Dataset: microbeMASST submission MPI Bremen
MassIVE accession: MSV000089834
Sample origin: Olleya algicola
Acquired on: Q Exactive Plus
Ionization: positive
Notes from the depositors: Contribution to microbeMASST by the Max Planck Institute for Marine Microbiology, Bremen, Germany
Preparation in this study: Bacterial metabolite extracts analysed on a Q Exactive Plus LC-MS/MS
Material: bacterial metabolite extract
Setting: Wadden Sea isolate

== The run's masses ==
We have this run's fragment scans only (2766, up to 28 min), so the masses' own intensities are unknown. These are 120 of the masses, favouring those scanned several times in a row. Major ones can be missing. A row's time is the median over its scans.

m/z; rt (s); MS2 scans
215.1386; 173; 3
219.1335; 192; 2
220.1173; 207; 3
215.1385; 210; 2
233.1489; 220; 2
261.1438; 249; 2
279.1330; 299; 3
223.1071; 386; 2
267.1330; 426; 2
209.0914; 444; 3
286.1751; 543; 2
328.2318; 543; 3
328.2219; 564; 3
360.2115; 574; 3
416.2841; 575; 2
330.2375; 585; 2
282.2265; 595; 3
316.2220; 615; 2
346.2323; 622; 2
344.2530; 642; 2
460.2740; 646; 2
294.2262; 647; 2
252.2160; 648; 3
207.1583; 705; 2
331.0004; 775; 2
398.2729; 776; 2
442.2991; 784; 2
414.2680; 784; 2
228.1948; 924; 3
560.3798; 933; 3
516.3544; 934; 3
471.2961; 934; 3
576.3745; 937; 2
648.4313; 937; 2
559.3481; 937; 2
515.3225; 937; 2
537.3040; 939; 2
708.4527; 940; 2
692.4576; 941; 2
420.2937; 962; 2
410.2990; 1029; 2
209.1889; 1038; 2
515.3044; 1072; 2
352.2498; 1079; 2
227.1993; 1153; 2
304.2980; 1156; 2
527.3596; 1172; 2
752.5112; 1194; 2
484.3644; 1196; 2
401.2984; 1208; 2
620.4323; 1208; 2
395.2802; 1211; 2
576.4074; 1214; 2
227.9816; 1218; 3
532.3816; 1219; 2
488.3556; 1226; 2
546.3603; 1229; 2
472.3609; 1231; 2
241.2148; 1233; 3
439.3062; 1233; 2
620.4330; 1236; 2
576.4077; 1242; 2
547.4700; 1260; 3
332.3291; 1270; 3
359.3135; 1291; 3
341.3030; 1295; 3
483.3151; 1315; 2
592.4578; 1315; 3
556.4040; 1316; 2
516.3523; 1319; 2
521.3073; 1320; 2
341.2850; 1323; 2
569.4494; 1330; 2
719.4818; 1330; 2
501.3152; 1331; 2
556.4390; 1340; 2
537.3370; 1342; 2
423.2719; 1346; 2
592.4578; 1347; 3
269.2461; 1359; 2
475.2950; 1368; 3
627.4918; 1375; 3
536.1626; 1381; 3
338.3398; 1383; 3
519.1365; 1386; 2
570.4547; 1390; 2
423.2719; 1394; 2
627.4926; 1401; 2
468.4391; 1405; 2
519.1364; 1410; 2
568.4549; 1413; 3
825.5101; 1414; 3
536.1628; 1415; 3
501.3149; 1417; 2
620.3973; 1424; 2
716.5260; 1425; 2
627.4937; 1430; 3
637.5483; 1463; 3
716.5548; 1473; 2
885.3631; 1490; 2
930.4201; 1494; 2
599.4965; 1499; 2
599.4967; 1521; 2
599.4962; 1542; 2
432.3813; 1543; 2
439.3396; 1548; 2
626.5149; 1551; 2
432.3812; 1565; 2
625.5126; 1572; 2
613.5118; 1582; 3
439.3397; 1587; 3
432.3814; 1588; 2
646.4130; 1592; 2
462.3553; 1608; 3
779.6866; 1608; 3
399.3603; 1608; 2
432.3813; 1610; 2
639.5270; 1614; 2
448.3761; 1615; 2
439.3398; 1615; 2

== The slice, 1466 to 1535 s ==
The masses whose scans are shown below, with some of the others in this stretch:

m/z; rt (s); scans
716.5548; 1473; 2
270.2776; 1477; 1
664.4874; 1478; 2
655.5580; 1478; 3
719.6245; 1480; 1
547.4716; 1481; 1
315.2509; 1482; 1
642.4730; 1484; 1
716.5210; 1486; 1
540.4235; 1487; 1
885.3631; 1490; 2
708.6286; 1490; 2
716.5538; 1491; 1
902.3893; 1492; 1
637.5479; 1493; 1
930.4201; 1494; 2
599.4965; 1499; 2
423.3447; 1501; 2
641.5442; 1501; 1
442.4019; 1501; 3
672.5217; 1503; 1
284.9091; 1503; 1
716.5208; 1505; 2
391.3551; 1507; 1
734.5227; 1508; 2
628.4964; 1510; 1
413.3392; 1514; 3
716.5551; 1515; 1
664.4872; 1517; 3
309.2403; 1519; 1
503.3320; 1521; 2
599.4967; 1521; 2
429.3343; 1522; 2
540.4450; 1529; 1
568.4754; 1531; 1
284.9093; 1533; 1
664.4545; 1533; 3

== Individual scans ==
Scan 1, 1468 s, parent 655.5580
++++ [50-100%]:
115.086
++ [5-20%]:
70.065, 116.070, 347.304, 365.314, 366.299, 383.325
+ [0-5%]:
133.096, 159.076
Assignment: Likely formula C38H74N2O6 ([M+H]+, ion C38H75N2O6+).
Peak assignments: 383.325: C22H43N2O3+ | 366.299: C22H40NO3+ | 365.314: C22H41N2O2+ | 347.304: C22H39N2O+ | 159.076: C6H11N2O3+ | 133.096: C5H13N2O2+ | 116.070: C5H10NO2+ | 115.086: C5H11N2O+ | 70.065: C4H8N+
Possible structures for C38H74N2O6 [M+H]+ (probability): CC(C)CCCCCCCCCCCC(CC(=O)NC(CCCN)C(=O)O)OC(=O)CC(O)CCCCCCCCCCC(C)C (in silico): 0.09 | CC(C)CCCCCCCCCCCC(O)CC(=O)NC(CCCNC(=O)CC(O)CCCCCCCCCCC(C)C)C(=O)O (in silico): 0.03 | something else: 0.88

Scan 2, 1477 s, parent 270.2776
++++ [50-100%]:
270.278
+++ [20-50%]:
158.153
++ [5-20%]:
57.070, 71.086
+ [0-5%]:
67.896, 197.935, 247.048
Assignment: Likely formula C17H35NO ([M+H]+, ion C17H36NO+).
Peak assignments: 270.278: precursor | 158.153: C9H20NO+ | 71.086: C5H11+ | 57.070: C4H9+
Possible structures for C17H35NO [M+H]+ (probability): N,N-bis(2-ethylhexyl)formamide, CCCCC(CC)CN(C=O)CC(CC)CCCC: 0.28 | N,N-dioctylformamide, CCCCCCCCN(C=O)CCCCCCCC: 0.06 | N-octylnonanamide, CCCCCCCCNC(=O)CCCCCCCC: 0.04 | something else: 0.62

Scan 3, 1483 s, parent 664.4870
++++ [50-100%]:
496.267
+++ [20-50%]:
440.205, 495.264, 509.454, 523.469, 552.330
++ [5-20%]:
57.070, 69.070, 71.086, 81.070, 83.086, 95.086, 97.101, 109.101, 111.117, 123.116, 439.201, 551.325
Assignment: Composition C35H71NO8P+; not identified further. Some main peaks are unassigned, so the spectrum may be mixed.

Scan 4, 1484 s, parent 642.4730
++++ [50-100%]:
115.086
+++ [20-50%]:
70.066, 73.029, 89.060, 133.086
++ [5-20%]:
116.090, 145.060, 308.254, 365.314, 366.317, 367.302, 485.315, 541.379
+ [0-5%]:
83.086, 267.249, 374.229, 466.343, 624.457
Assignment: Composition C32H68NO11+; not identified further. A better scan would help confirm this.

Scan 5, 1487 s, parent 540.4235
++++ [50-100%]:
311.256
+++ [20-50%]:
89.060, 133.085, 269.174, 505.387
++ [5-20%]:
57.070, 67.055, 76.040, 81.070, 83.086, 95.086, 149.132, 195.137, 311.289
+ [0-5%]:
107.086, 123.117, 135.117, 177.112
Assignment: Tentative composition C31H58NO6+.
Peak assignments: 505.387: C31H53O5+ (H2O + NH3 lost) | 311.256: C19H35O3+ | 269.174: C15H25O4+ | 195.137: C12H19O2+ | 149.132: C11H17+ | 135.117: C10H15+ | 123.117: C9H15+ | 107.086: C8H11+ | 95.086: C7H11+ | 83.086: C6H11+ | 81.070: C6H9+ | 67.055: C5H7+ | 57.070: C4H9+

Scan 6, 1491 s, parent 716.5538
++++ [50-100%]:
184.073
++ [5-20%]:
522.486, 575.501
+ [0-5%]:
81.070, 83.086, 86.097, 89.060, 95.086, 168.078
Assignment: Lipid: PC O-32:2 (C40H78NO7P, [M+H]+).
Peak assignments: 575.501: C37H67O4+ | 522.486: C33H64NO3+ | 184.073: C5H15NO4P+ | 168.078: C5H15NO3P+ | 95.086: C7H11+ | 86.097: C5H12N+ | 83.086: C6H11+ | 81.070: C6H9+

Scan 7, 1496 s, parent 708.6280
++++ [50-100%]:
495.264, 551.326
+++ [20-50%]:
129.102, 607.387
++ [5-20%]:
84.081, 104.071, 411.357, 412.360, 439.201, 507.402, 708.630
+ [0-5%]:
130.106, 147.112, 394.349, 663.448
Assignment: Tentative composition C43H83N2O5+. The selected precursor is its M+1 isotope peak.

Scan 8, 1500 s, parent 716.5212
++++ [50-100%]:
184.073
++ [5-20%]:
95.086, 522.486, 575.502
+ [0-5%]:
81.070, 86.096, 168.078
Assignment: Composition C39H75NO8P+; not identified further.
Peak assignments: 575.502: C37H67O4+ | 522.486: C33H64NO3+ | 184.073: C5H15NO4P+ | 168.078: C5H15NO3P+ | 95.086: C7H11+ | 86.096: C5H12N+ | 81.070: C6H9+

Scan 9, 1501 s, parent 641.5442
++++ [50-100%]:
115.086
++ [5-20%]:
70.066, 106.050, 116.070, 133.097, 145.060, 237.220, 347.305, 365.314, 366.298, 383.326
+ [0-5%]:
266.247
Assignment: Likely formula C37H72N2O6 ([M+H]+, ion C37H73N2O6+).
Peak assignments: 383.326: C22H43N2O3+ | 366.298: C22H40NO3+ | 365.314: C22H41N2O2+ | 347.305: C22H39N2O+ | 266.247: C17H32NO+ | 237.220: C16H29O+ | 145.060: C5H9N2O3+ | 133.097: C5H13N2O2+ | 116.070: C5H10NO2+ | 115.086: C5H11N2O+ | 106.050: C3H8NO3+ | 70.066: C4H8N+
Possible structures for C37H72N2O6 [M+H]+ (probability): CC(C)CCCCCCCCCCCC(CC(=O)NC(CCCN)C(=O)O)OC(=O)CC(O)CCCCCCCCCC(C)C (in silico): 0.12 | CC(C)CCCCCCCCCCCC(O)CC(=O)NC(CCCN)C(=O)OC(CCCCCCCCCC(C)C)CC(=O)O (in silico): 0.04 | something else: 0.84

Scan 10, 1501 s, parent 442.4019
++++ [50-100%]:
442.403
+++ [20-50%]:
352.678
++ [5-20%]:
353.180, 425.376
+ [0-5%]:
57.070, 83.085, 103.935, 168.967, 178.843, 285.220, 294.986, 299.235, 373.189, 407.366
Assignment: Neutral losses: NH3 to 425.376. By mass alone: 83.085 C6H11+, 57.070 C4H9+.

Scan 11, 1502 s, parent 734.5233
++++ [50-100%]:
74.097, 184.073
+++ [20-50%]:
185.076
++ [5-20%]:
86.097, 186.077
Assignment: By mass alone: 86.097 C5H12N+, 74.097 C4H12N+.

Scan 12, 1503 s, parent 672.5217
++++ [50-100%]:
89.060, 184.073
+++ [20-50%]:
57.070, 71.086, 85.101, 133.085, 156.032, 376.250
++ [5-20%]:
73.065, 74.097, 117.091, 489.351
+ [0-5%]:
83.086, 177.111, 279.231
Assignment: By mass alone: 89.060 C4H9O2+, 85.101 C6H13+, 74.097 C4H12N+, 73.065 C4H9O+, 71.086 C5H11+, 57.070 C4H9+. Often a marker: 89.060 (polyethylene glycol unit); isomers are possible.

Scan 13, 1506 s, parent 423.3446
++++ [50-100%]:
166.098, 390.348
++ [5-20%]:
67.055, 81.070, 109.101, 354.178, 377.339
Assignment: Tentative composition C26H47O4+.
Peak assignments: 377.339: C25H45O2+ (CH2O2 lost) | 166.098: C10H14O2+• | 109.101: C8H13+ | 81.070: C6H9+ | 67.055: C5H7+

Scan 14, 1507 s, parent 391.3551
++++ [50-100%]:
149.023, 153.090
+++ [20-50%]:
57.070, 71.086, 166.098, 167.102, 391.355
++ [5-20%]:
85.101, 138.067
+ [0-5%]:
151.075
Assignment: Likely formula C26H46O2 ([M+H]+, ion C26H47O2+).
Peak assignments: 391.355: precursor | 166.098: C10H14O2+• | 153.090: C9H13O2+ | 151.075: C9H11O2+ | 138.067: C8H10O2+• | 85.101: C6H13+ | 71.086: C5H11+ | 57.070: C4H9+
Possible structures for C26H46O2 [M+H]+ (probability): CCCCCCCCCCCCCCCCCc1cc(OC)c(C)c(OC)c1 (in silico): 0.09 | 1,4-dimethoxy-2,3-di(nonyl)benzene, CCCCCCCCCc1c(OC)ccc(OC)c1CCCCCCCCC: 0.03 | something else: 0.88

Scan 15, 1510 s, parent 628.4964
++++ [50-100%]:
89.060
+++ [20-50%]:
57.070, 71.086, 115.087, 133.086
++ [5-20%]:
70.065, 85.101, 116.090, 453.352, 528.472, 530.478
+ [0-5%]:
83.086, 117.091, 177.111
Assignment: Tentatively CCCCCCCCCCCCCCOCCOCCOCCOCCOCCOCCOCCOCCOCCO or a related isomer (C32H66O10, [M+NH4]+). Class: Organooxygen compounds.
Peak assignments: 530.478: C31H64NO5+ | 177.111: C8H17O4+ | 133.086: C6H13O3+ | 89.060: C4H9O2+ | 85.101: C6H13+ | 83.086: C6H11+ | 71.086: C5H11+ | 57.070: C4H9+
Possible structures for C32H66O10 [M+NH4]+ (probability): CCCCCCCCCCCCCCOCCOCCOCCOCCOCCOCCOCCOCCOCCO: 0.27 | CCCCCCCCCCCCOCCOCCOCCOCCOCCOCCOCCOCCOCCOCC: 0.03 | something else: 0.70

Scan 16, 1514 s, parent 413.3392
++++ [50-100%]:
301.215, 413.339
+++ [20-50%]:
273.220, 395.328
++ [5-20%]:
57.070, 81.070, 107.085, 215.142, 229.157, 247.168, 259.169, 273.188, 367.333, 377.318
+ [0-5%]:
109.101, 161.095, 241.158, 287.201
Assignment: Composition C28H45O2+; not identified further.
Peak assignments: 413.339: precursor | 377.318: C28H41+ (2 H2O lost) | 301.215: C20H29O2+ | 287.201: C19H27O2+ | 273.220: C19H29O+ | 259.169: C17H23O2+ | 247.168: C16H23O2+ | 241.158: C17H21O+ | 229.157: C16H21O+ | 215.142: C15H19O+ | 161.095: C11H13O+ | 109.101: C8H13+ | 107.085: C8H11+ | 81.070: C6H9+ | 57.070: C4H9+
Possible structures for C28H44O2 [M+H]+ (probability): CC(C)CCCC(C)C1CCC2C3CC(=O)C45CC4C(=O)CCC5(C)C3CCC12C: 0.10 | something else: 0.90

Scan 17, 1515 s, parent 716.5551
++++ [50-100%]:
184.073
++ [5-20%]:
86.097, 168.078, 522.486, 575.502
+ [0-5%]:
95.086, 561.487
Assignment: ether phosphatidylcholine; PC O-32:2; C40H78NO7P; [M+H]+.
Peak assignments: 575.502: C37H67O4+ | 561.487: C36H65O4+ | 522.486: C33H64NO3+ | 184.073: C5H15NO4P+ | 168.078: C5H15NO3P+ | 95.086: C7H11+ | 86.097: C5H12N+

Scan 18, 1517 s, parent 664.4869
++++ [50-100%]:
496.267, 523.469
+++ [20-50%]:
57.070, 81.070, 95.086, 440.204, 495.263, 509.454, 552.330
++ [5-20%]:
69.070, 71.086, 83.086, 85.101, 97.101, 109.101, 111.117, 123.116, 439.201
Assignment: Fragments are those of a phosphatidylethanolamine. Mass fits PE 30:0, C35H70NO8P, as [M+H]+.
Peak assignments: 523.469: C33H63O4+ | 509.454: C32H61O4+ | 123.116: C9H15+ | 111.117: C8H15+ | 109.101: C8H13+ | 97.101: C7H13+ | 95.086: C7H11+ | 85.101: C6H13+ | 83.086: C6H11+ | 81.070: C6H9+ | 71.086: C5H11+ | 69.070: C5H9+ | 57.070: C4H9+

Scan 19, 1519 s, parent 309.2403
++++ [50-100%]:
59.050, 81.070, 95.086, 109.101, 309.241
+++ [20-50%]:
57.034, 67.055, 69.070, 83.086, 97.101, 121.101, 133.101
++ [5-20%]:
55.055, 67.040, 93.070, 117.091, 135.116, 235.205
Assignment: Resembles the [M+H-H2O]+ spectrum of FA 20:2;O (m/z 307.2632); the precursor differs by +O -CH2. Ion formula C19H33O3+. The link is tentative.
Peak assignments: 309.241: precursor | 135.116: C10H15+ | 133.101: C10H13+ | 121.101: C9H13+ | 109.101: C8H13+ | 97.101: C7H13+ | 95.086: C7H11+ | 93.070: C7H9+ | 83.086: C6H11+ | 81.070: C6H9+ | 69.070: C5H9+ | 67.055: C5H7+ | 59.050: C3H7O+ | 57.034: C3H5O+ | 55.055: C4H7+

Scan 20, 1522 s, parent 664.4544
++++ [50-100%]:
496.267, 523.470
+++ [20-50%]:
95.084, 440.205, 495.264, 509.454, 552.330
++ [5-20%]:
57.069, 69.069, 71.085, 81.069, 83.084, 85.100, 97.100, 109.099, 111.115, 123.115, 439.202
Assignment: Composition C42H64O4P+; not identified further. The selected precursor is its M+1 isotope peak.

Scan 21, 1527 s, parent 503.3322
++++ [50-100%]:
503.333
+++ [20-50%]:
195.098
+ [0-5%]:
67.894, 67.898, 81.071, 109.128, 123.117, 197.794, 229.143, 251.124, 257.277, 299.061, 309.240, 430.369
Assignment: Tentative composition C28H48NaO6+.
Peak assignments: 503.333: precursor | 251.124: C12H20NaO4+ | 229.143: C12H21O4+ | 195.098: C9H16NaO3+ | 123.117: C9H15+

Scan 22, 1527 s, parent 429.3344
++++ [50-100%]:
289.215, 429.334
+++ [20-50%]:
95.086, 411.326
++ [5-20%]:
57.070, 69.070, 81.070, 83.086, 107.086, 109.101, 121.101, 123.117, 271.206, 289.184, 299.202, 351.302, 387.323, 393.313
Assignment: Composition C28H45O3+; not identified further.
Peak assignments: 429.334: precursor | 411.326: C28H43O2+ (H2O lost) | 393.313: C28H41O+ (2 H2O lost) | 387.323: C26H43O2+ (C2H2O lost) | 351.302: C26H39+ (C2H6O3 lost) | 299.202: C20H27O2+ | 289.215: C19H29O2+ | 271.206: C19H27O+ | 123.117: C9H15+ | 121.101: C9H13+ | 109.101: C8H13+ | 107.086: C8H11+ | 95.086: C7H11+ | 83.086: C6H11+ | 81.070: C6H9+ | 69.070: C5H9+ | 57.070: C4H9+

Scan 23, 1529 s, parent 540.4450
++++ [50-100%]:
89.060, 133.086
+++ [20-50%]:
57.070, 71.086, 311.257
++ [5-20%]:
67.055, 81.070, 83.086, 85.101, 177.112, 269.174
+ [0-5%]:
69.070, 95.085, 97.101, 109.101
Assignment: Likely formula C28H58O8 ([M+NH4]+, ion C28H62NO8+). Class: Organooxygen compounds.
Peak assignments: 269.174: C15H25O4+ | 109.101: C8H13+ | 97.101: C7H13+ | 95.085: C7H11+ | 85.101: C6H13+ | 83.086: C6H11+ | 81.070: C6H9+ | 71.086: C5H11+ | 69.070: C5H9+ | 67.055: C5H7+ | 57.070: C4H9+
Possible structures for C28H58O8 [M+NH4]+ (probability): CCCCCCCCCCCCCCOCCOCCOCCOCCOCCOCCOCCO: 0.57 | something else: 0.43

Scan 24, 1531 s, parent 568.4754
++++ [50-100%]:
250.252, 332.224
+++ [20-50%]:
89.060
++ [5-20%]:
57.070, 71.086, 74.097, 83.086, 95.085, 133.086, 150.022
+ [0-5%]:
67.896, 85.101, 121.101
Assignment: By mass alone: 95.085 C7H11+, 89.060 C4H9O2+, 83.086 C6H11+, 74.097 C4H12N+, 71.086 C5H11+, 57.070 C4H9+. Often a marker: 89.060 (polyethylene glycol unit); isomers are possible.

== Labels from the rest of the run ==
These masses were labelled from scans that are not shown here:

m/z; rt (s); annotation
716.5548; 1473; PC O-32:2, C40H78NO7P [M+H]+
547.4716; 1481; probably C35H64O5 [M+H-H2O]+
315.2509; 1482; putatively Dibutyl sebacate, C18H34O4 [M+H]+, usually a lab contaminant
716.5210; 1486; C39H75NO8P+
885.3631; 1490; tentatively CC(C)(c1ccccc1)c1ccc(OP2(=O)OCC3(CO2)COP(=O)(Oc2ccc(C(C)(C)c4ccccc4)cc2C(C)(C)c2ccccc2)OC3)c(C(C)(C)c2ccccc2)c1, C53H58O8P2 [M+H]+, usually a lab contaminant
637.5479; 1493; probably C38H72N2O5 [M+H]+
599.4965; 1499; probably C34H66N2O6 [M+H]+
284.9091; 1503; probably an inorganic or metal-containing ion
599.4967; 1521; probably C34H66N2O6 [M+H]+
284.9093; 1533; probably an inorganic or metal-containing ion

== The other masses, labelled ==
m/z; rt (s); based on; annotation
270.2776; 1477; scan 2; probably C17H35NO [M+H]+
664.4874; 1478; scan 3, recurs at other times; probably C35H71NO8P+ (the spectrum may be mixed) (perhaps background, or a peak's tail)
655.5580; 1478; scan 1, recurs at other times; probably C38H74N2O6 [M+H]+ (perhaps background, or a peak's tail)
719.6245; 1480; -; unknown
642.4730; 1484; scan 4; probably C32H68NO11+
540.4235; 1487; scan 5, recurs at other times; tentatively C31H58NO6+ (perhaps background, or a peak's tail)
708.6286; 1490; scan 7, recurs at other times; perhaps an isotope peak of C43H83N2O5+ (perhaps background, or a peak's tail)
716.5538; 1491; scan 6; PC O-32:2, C40H78NO7P [M+H]+
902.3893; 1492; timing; probably [M+NH4]+ of the molecule that gives 885.3631 (C53H58O8P2), usually a lab contaminant
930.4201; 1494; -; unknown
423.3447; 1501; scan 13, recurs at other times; tentatively C26H47O4+ (perhaps background, or a peak's tail)
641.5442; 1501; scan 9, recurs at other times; probably C37H72N2O6 [M+H]+ (perhaps background, or a peak's tail)
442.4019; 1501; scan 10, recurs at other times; unknown (perhaps background, or a peak's tail)
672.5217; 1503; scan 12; unknown
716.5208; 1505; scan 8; C39H75NO8P+
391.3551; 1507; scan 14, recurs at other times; probably C26H46O2 [M+H]+ (perhaps background, or a peak's tail)
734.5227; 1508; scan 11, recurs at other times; unknown (perhaps background, or a peak's tail)
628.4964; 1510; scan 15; tentatively CCCCCCCCCCCCCCOCCOCCOCCOCCOCCOCCOCCOCCOCCO or an isomer, C32H66O10 [M+NH4]+, usually a lab contaminant
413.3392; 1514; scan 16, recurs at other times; C28H45O2+ (perhaps background, or a peak's tail)
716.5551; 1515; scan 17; PC O-32:2, C40H78NO7P [M+H]+
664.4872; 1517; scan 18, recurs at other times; PE 30:0, C35H70NO8P [M+H]+ (perhaps background, or a peak's tail)
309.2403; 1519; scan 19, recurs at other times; C19H33O3+ (perhaps background, or a peak's tail)
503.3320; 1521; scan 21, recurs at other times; tentatively C28H48NaO6+ (perhaps background, or a peak's tail)
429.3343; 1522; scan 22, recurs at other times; C28H45O3+ (perhaps background, or a peak's tail)
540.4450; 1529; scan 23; probably C28H58O8 [M+NH4]+
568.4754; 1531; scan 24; unknown
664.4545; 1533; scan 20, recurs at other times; perhaps an isotope peak of C42H64O4P+ (perhaps background, or a peak's tail)

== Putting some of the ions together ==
- At 1490 s, 2 masses probably come from one molecule, tentatively CC(C)(c1ccccc1)c1ccc(OP2(=O)OCC3(CO2)COP(=O)(Oc2ccc(C(C)(C)c4ccccc4)cc2C(C)(C)c2ccccc2)OC3)c(C(C)(C)c2ccccc2)c1 (C53H58O8P2), usually a lab contaminant: 885.3631 [M+H]+ and 902.3893 [M+NH4]+.